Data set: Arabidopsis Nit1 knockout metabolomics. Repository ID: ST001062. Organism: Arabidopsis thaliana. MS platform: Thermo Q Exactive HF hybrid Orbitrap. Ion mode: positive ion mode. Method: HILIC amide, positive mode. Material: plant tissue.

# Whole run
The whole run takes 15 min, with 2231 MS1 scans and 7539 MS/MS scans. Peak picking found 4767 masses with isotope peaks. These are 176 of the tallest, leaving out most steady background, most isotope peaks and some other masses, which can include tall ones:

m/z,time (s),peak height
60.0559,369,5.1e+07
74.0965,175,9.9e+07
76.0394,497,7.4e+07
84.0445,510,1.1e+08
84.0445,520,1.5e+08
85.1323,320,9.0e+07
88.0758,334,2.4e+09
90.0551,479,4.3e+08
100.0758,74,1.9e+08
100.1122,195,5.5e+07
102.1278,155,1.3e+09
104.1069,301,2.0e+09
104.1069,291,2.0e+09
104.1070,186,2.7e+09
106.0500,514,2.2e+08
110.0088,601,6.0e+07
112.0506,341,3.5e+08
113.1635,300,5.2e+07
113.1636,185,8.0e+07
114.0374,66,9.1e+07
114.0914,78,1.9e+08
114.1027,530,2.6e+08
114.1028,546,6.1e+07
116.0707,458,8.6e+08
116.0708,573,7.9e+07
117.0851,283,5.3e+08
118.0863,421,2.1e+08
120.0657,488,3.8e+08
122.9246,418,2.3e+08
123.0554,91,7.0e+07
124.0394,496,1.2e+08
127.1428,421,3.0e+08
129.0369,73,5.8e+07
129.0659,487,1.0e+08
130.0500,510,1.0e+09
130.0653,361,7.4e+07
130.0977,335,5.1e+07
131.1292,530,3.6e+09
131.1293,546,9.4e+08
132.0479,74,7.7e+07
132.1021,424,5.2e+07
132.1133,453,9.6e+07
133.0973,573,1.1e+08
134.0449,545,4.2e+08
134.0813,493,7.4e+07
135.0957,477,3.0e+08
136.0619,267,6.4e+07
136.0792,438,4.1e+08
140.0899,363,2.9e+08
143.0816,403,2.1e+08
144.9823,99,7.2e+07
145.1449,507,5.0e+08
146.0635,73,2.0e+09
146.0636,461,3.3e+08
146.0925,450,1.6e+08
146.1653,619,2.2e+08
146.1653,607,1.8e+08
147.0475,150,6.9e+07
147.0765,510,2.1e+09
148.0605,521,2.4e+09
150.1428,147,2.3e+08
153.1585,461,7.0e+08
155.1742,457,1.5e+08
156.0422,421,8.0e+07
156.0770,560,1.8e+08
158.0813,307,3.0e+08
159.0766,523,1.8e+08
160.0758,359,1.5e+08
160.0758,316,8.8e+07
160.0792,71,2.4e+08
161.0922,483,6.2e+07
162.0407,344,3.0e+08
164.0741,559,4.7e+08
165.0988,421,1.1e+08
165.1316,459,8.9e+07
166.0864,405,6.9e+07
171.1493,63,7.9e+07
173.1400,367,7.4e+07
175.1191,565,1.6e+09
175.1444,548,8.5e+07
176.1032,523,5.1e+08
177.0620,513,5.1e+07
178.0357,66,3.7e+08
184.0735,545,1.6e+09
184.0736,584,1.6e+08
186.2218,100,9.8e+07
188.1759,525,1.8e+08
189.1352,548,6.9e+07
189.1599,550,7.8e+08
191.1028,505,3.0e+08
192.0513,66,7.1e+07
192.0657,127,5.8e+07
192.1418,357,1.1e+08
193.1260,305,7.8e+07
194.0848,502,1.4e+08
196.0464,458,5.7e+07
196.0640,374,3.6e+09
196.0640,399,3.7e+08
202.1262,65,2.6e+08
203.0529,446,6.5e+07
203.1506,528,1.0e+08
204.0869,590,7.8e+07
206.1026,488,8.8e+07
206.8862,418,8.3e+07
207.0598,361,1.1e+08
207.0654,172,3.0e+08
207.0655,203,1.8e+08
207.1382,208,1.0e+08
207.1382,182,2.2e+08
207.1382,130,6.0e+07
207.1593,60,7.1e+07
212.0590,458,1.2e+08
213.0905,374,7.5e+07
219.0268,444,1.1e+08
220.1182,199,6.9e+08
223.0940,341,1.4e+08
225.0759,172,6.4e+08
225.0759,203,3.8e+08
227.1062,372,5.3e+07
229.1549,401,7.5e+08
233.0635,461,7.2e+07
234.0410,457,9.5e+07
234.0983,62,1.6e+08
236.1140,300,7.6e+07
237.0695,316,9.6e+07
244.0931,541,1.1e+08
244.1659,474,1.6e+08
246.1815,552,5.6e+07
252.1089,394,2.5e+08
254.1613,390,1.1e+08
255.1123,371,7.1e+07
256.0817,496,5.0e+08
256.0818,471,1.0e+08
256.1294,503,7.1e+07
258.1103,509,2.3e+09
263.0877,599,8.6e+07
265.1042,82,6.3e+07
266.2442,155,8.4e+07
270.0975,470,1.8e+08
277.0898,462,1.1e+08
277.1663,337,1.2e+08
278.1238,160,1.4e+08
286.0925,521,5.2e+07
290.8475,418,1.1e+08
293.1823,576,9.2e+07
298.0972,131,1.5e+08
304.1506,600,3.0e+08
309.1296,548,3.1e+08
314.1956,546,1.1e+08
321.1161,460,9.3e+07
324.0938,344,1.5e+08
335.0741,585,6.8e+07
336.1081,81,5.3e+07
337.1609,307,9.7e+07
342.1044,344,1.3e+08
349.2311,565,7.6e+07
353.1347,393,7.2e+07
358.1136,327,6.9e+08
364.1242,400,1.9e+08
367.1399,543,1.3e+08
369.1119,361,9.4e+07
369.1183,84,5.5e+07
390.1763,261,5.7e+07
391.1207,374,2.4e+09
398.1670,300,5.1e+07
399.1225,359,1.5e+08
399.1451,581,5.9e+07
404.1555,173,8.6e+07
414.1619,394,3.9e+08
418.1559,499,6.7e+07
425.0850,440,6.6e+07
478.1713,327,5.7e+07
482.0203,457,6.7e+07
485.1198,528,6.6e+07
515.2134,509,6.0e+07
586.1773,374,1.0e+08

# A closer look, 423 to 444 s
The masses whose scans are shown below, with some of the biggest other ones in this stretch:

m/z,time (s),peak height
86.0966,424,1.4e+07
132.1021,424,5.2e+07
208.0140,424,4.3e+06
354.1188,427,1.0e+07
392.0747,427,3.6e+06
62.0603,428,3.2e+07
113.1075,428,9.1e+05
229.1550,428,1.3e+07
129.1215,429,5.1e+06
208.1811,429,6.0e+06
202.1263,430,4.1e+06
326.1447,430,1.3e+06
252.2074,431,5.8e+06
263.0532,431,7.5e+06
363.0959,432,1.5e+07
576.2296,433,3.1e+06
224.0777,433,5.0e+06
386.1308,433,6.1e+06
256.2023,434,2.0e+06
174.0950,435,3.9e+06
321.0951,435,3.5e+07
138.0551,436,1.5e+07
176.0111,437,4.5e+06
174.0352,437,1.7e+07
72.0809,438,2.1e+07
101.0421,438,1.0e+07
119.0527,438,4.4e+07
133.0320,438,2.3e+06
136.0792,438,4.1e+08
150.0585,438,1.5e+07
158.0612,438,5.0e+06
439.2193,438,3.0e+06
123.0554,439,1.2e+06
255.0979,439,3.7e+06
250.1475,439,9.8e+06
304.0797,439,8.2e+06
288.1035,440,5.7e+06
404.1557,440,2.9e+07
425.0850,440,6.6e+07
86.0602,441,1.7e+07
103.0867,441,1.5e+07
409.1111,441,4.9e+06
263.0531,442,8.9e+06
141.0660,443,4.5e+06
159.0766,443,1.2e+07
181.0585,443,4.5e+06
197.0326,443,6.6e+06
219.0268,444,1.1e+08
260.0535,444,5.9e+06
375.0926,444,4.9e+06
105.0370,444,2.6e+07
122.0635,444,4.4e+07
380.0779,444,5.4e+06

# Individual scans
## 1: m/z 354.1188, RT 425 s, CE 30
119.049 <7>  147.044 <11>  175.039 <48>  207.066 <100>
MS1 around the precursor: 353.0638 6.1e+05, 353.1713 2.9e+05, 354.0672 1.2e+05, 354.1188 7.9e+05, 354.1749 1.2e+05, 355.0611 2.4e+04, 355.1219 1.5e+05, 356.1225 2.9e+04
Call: The ion is C16H20NO8+. Confidence 1.00.

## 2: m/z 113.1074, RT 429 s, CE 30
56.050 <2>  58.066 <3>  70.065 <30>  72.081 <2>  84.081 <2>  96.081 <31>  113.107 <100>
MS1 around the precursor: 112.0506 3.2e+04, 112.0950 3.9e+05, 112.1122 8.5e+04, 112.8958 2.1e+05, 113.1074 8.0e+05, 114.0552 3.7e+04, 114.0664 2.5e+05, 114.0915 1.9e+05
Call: C6H13N2+; most likely C6H12N2 as [M+H]+. No structure assigned. Confidence 0.96.

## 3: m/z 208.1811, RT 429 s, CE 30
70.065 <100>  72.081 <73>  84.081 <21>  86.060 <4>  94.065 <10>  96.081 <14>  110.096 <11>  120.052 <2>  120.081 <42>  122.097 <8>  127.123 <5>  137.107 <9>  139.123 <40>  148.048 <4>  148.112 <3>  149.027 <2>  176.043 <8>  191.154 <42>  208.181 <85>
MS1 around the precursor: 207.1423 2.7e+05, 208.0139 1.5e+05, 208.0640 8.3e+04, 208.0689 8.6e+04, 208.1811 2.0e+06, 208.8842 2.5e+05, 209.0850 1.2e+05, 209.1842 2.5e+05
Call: The ion is C12H22N3+. Confidence 0.99.

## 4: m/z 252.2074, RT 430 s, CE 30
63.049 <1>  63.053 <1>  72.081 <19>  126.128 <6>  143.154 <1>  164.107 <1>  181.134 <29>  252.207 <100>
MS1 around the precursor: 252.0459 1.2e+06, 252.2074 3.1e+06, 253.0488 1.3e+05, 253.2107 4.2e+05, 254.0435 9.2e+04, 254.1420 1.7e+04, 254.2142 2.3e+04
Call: C14H26N3O+; most likely C14H25N3O as [M+H]+. No structure assigned. Confidence 0.88.

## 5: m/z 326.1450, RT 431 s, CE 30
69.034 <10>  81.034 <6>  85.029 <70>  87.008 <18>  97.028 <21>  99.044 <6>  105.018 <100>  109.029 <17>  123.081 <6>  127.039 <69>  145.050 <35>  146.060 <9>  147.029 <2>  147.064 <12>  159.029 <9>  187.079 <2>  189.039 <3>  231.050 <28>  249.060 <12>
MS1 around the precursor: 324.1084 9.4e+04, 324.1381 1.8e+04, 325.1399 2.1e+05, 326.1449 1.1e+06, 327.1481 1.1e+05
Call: C12H24NO9+; most likely C12H20O9 as [M+NH4]+. No structure assigned. Confidence 0.99. Class: Organooxygen compounds.
Chance of each structure for C12H20O9 [M+NH4]+: CC(C)OC1OC(COC(=O)CC(=O)O)C(O)C(O)C1O (in silico) 0.15; CCCOC1OC(COC(=O)CC(=O)O)C(O)C(O)C1O (in silico) 0.07; something else 0.78

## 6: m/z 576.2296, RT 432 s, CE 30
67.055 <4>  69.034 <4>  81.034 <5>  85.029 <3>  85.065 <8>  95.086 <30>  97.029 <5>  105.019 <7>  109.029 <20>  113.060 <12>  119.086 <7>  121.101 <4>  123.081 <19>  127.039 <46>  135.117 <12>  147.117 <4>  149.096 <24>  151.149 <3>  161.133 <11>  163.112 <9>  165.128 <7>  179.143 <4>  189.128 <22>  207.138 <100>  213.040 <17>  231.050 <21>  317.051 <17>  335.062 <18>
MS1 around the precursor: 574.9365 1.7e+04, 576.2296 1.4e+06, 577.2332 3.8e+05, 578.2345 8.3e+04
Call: C25H38NO14+; most likely C25H34O14 as [M+NH4]+. No structure assigned. Confidence 0.99.

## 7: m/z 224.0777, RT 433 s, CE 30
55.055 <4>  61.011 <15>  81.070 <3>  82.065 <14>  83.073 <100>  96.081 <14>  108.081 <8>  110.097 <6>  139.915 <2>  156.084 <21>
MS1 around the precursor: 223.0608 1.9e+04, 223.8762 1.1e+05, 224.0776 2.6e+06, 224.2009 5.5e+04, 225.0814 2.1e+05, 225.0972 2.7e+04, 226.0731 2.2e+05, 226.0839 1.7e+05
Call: Precursor ion composition C8H18NO2S2+; no structure assigned.

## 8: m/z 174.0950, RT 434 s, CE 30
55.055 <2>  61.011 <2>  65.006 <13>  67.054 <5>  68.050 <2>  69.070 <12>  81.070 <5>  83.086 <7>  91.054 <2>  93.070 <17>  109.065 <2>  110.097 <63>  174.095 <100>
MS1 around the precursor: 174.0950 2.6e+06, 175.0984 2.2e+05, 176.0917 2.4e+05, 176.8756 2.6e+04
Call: The ion is C8H16NOS+. Confidence 1.00.

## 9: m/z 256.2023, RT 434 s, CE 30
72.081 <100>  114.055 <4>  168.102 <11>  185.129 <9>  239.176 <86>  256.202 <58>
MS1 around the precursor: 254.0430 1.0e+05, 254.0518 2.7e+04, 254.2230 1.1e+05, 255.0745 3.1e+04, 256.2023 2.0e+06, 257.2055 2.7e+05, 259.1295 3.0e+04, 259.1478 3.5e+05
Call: C13H26N3O2+; most likely C13H25N3O2 as [M+H]+. No structure assigned. Confidence 0.76.

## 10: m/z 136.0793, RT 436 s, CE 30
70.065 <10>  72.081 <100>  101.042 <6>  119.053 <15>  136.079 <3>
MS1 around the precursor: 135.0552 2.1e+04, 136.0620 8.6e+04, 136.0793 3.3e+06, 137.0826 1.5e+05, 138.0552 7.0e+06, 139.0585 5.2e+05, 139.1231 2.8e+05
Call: The ion is C5H14NOS+. Confidence 1.00.

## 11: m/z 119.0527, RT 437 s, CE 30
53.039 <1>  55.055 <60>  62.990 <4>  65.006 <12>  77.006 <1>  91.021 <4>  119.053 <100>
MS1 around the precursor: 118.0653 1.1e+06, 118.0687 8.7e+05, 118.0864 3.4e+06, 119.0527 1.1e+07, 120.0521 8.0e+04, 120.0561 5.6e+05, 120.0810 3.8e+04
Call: Elutes with scan 10, and the two masses fit one molecule, C5H13NOS, as [M+H]+ there and [M+H-NH3]+ here. That would make the ion C5H11OS+.

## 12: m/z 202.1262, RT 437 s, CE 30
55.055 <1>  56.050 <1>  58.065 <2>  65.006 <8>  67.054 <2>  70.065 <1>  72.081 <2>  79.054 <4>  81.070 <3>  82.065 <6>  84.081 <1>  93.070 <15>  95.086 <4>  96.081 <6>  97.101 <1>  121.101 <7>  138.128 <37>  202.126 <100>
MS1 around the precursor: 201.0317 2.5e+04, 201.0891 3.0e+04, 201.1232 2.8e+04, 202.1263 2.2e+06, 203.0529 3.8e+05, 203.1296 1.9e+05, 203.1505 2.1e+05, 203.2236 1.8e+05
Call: [M+H]+ of 9-methanesulfinylnonanenitrile (C10H19NOS); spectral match. CS(=O)CCCCCCCCC#N. (Organosulfur compounds > Sulfoxides)

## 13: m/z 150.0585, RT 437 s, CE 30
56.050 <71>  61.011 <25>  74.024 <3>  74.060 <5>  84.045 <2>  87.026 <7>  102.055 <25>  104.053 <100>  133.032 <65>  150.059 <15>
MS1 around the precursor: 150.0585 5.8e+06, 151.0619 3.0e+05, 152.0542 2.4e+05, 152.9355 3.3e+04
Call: [M+H]+ of Methionine (C5H11NO2S); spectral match. CSCCC(N)C(=O)O. Belongs to Carboxylic acids and derivatives.

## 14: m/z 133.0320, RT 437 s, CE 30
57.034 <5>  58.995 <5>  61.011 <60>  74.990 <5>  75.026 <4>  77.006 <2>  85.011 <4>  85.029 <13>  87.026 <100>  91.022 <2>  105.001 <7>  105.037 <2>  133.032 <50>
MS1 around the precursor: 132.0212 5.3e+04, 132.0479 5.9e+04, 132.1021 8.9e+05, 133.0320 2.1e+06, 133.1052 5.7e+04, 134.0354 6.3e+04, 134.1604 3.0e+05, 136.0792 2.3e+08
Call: Comes out with scan 13, and the two masses fit one molecule, C5H11NO2S, as [M+H]+ there and [M+H-NH3]+ here. The ion is then C5H9O2S+.

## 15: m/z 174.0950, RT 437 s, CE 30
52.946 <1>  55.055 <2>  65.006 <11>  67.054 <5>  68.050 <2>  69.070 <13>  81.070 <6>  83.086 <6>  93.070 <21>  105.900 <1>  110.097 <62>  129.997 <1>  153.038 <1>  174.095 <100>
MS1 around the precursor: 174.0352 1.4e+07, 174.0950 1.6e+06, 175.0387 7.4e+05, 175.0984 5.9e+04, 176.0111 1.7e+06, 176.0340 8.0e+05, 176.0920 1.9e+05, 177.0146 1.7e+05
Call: C8H16NOS+; most likely C8H15NOS as [M+H]+. No structure assigned. Confidence 0.99.
Chance of each structure for C8H15NOS [M+H]+: Diptocarpilidine, C[S+]([O-])CCCCCCC#N 0.32; 7-methylthioheptanonitrile oxide, CSCCCCCCC#[N+][O-] 0.15; something else 0.53

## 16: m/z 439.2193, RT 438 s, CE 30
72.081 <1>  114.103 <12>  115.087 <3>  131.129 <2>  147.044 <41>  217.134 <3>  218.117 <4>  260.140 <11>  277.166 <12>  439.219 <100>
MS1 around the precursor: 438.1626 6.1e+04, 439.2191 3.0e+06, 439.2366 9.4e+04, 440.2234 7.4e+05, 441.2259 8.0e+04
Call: C20H31N4O7+; most likely C20H30N4O7 as [M+H]+. No structure assigned. Confidence 0.99. Class: Organooxygen compounds.
Chance of each structure for C20H30N4O7 [M+H]+: N=C(N)NCCCCNC(=O)C=Cc1ccc(OC2OC(CO)C(O)C(O)C2O)cc1 (in silico) 0.21; something else 0.79

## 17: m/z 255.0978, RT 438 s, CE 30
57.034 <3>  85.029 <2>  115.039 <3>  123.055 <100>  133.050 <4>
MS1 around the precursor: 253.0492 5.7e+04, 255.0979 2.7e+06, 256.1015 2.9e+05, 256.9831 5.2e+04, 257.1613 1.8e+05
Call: [M]+ of Nicotinamide riboside (C11H15N2O5); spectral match. NC(=O)c1ccc[n+](C2OC(CO)C(O)C2O)c1. Class: Organic oxygen compounds > Organooxygen compounds.

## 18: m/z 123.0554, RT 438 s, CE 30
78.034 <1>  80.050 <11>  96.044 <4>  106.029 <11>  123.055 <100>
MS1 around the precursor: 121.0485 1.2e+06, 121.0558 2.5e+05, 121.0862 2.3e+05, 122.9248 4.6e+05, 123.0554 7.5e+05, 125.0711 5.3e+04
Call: Elutes with scan 17, which has this ion among its fragments, so it may be a piece broken off in the ion source. From this scan alone: The ion is C6H7N2O+. Confidence 1.00. Class: Pyridines and derivatives. Possibly formed in the source.

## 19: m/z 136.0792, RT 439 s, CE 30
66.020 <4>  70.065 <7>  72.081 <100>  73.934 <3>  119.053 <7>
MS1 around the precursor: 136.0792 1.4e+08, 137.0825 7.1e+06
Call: The ion is C5H14NOS+. Confidence 1.00.

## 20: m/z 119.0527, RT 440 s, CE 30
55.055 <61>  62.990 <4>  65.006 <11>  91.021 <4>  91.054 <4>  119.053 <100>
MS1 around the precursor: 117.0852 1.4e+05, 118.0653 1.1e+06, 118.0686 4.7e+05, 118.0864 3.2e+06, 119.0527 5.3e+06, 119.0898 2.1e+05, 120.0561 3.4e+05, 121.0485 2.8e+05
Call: Comes out with scan 10, and the two masses fit one molecule, C5H13NOS, as [M+H]+ there and [M+H-NH3]+ here. The ion is then C5H11OS+.
Chance of each structure for C5H12O2S [M+H-H2O]+: 1-methylsulfinylbutan-2-ol, CCC(O)CS(C)=O 0.09; 3-methylsulfinylbutan-2-ol, CC(O)C(C)S(C)=O 0.05; 4-methylsulfinylbutan-2-ol, CC(O)CCS(C)=O (in silico) 0.03; something else 0.83

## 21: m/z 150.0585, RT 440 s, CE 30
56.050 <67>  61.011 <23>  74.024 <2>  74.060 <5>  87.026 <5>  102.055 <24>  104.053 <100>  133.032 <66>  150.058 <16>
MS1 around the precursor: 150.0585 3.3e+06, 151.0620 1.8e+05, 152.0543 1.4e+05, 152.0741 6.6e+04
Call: Methionine, C5H11NO2S, [M+H]+, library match (level 2). SMILES CSCCC(N)C(=O)O. (Organic acids and derivatives / Carboxylic acids and derivatives)

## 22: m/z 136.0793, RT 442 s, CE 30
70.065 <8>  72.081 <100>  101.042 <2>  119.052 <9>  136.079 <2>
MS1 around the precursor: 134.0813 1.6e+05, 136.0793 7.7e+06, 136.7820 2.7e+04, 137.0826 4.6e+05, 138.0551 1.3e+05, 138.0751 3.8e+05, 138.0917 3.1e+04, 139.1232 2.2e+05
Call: C5H14NOS+; most likely C5H13NOS as [M+H]+. No structure assigned. Confidence 0.99.
Chance of each structure for C5H13NOS [M+H]+: 4-methylsulfinylbutan-1-amine, CS(=O)CCCCN 0.30; something else 0.70

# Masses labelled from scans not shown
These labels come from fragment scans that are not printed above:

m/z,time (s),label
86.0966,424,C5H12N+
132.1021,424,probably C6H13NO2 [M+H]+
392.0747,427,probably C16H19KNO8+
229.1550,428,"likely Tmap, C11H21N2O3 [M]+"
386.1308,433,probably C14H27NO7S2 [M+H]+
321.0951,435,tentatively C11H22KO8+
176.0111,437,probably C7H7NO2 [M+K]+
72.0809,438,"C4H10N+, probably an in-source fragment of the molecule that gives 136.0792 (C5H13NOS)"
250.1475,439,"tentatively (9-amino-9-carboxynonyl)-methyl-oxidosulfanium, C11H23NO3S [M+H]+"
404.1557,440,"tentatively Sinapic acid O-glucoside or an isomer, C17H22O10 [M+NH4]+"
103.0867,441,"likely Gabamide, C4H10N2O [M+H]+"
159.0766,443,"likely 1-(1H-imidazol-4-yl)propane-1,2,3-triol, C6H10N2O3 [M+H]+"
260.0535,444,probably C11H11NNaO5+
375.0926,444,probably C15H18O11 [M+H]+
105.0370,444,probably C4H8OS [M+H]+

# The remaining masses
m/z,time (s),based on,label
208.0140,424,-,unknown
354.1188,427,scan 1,C16H20NO8+
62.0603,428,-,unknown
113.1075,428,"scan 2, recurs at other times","probably C6H12N2 [M+H]+ (perhaps background, or a peak's tail)"
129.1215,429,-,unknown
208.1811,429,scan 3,C12H22N3+
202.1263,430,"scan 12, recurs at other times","putatively 9-methanesulfinylnonanenitrile, C10H19NOS [M+H]+ (perhaps background, or a peak's tail)"
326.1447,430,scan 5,probably C12H20O9 [M+NH4]+
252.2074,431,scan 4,probably C14H25N3O [M+H]+
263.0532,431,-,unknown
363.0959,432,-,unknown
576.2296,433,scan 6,probably C25H34O14 [M+NH4]+
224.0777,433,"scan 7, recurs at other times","C8H18NO2S2+ (perhaps background, or a peak's tail)"
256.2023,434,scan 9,probably C13H25N3O2 [M+H]+
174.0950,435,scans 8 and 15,probably C8H15NOS [M+H]+
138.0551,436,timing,probably [M+H]+ of the molecule that gives 176.0111 (C7H7NO2)
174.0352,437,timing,probably [M+K]+ of the molecule that gives 136.0792 (C5H13NOS)
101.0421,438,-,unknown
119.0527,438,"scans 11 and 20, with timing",probably [M+H-NH3]+ of the molecule that gives 136.0792 (C5H13NOS)
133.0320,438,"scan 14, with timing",probably [M+H-NH3]+ of the molecule that gives 150.0585 (putatively Methionine)
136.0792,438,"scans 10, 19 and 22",probably C5H13NOS [M+H]+
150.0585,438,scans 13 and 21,"putatively Methionine, C5H11NO2S [M+H]+"
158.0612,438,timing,probably [M+Na]+ of the molecule that gives 136.0792 (C5H13NOS)
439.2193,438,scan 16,probably C20H30N4O7 [M+H]+
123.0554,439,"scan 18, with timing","C6H7N2O+, probably an in-source fragment of the molecule that gives 255.0979 (putatively Nicotinamide riboside)"
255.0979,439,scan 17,"putatively Nicotinamide riboside, C11H15N2O5 [M]+"
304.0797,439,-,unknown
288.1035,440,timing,probably [M+K]+ of the molecule that gives 250.1475 (C11H23NO3S)
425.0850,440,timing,probably [M+K]+ of the molecule that gives 404.1557 (tentatively Sinapic acid O-glucoside or an isomer)
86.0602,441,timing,probably [M+H-NH3]+ of the molecule that gives 103.0867 (likely Gabamide)
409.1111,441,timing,probably [M+Na]+ of the molecule that gives 404.1557 (tentatively Sinapic acid O-glucoside or an isomer)
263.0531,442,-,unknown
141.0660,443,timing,"probably [M+H-H2O]+ of the molecule that gives 159.0766 (likely 1-(1H-imidazol-4-yl)propane-1,2,3-triol)"
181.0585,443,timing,"probably [M+Na]+ of the molecule that gives 159.0766 (likely 1-(1H-imidazol-4-yl)propane-1,2,3-triol)"
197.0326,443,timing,"probably [M+K]+ of the molecule that gives 159.0766 (likely 1-(1H-imidazol-4-yl)propane-1,2,3-triol)"
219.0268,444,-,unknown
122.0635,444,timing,probably [M+NH4]+ of the molecule that gives 105.0370 (C4H8OS)
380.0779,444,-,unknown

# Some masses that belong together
- At 437 s, 2 masses probably come from one molecule, C7H7NO2: 176.0111 [M+K]+ and 138.0551 [M+H]+.
- At 438 s, 2 masses probably come from one molecule, putatively Methionine (C5H11NO2S): 150.0585 [M+H]+ and 133.0320 [M+H-NH3]+.
- At 438 s, 5 masses probably come from one molecule, C5H13NOS: 136.0792 [M+H]+, 158.0612 [M+Na]+, 174.0352 [M+K]+, 119.0527 [M+H-NH3]+ and 72.0809 fragment.
- At 439 s, 2 masses probably come from one molecule, putatively Nicotinamide riboside (C11H15N2O5): 255.0979 [M]+ and 123.0554 fragment.
- At 439 s, 2 masses probably come from one molecule, tentatively (9-amino-9-carboxynonyl)-methyl-oxidosulfanium (C11H23NO3S): 250.1475 [M+H]+ and 288.1035 [M+K]+.
- At 440 s, 3 masses probably come from one molecule, tentatively Sinapic acid O-glucoside or an isomer (C17H22O10): 404.1557 [M+NH4]+, 409.1111 [M+Na]+ and 425.0850 [M+K]+.
- At 441 s, 2 masses probably come from one molecule, likely Gabamide (C4H10N2O): 103.0867 [M+H]+ and 86.0602 [M+H-NH3]+.
- At 443 s, 4 masses probably come from one molecule, likely 1-(1H-imidazol-4-yl)propane-1,2,3-triol (C6H10N2O3): 159.0766 [M+H]+, 181.0585 [M+Na]+, 197.0326 [M+K]+ and 141.0660 [M+H-H2O]+.
- At 444 s, 2 masses probably come from one molecule, C4H8OS: 105.0370 [M+H]+ and 122.0635 [M+NH4]+.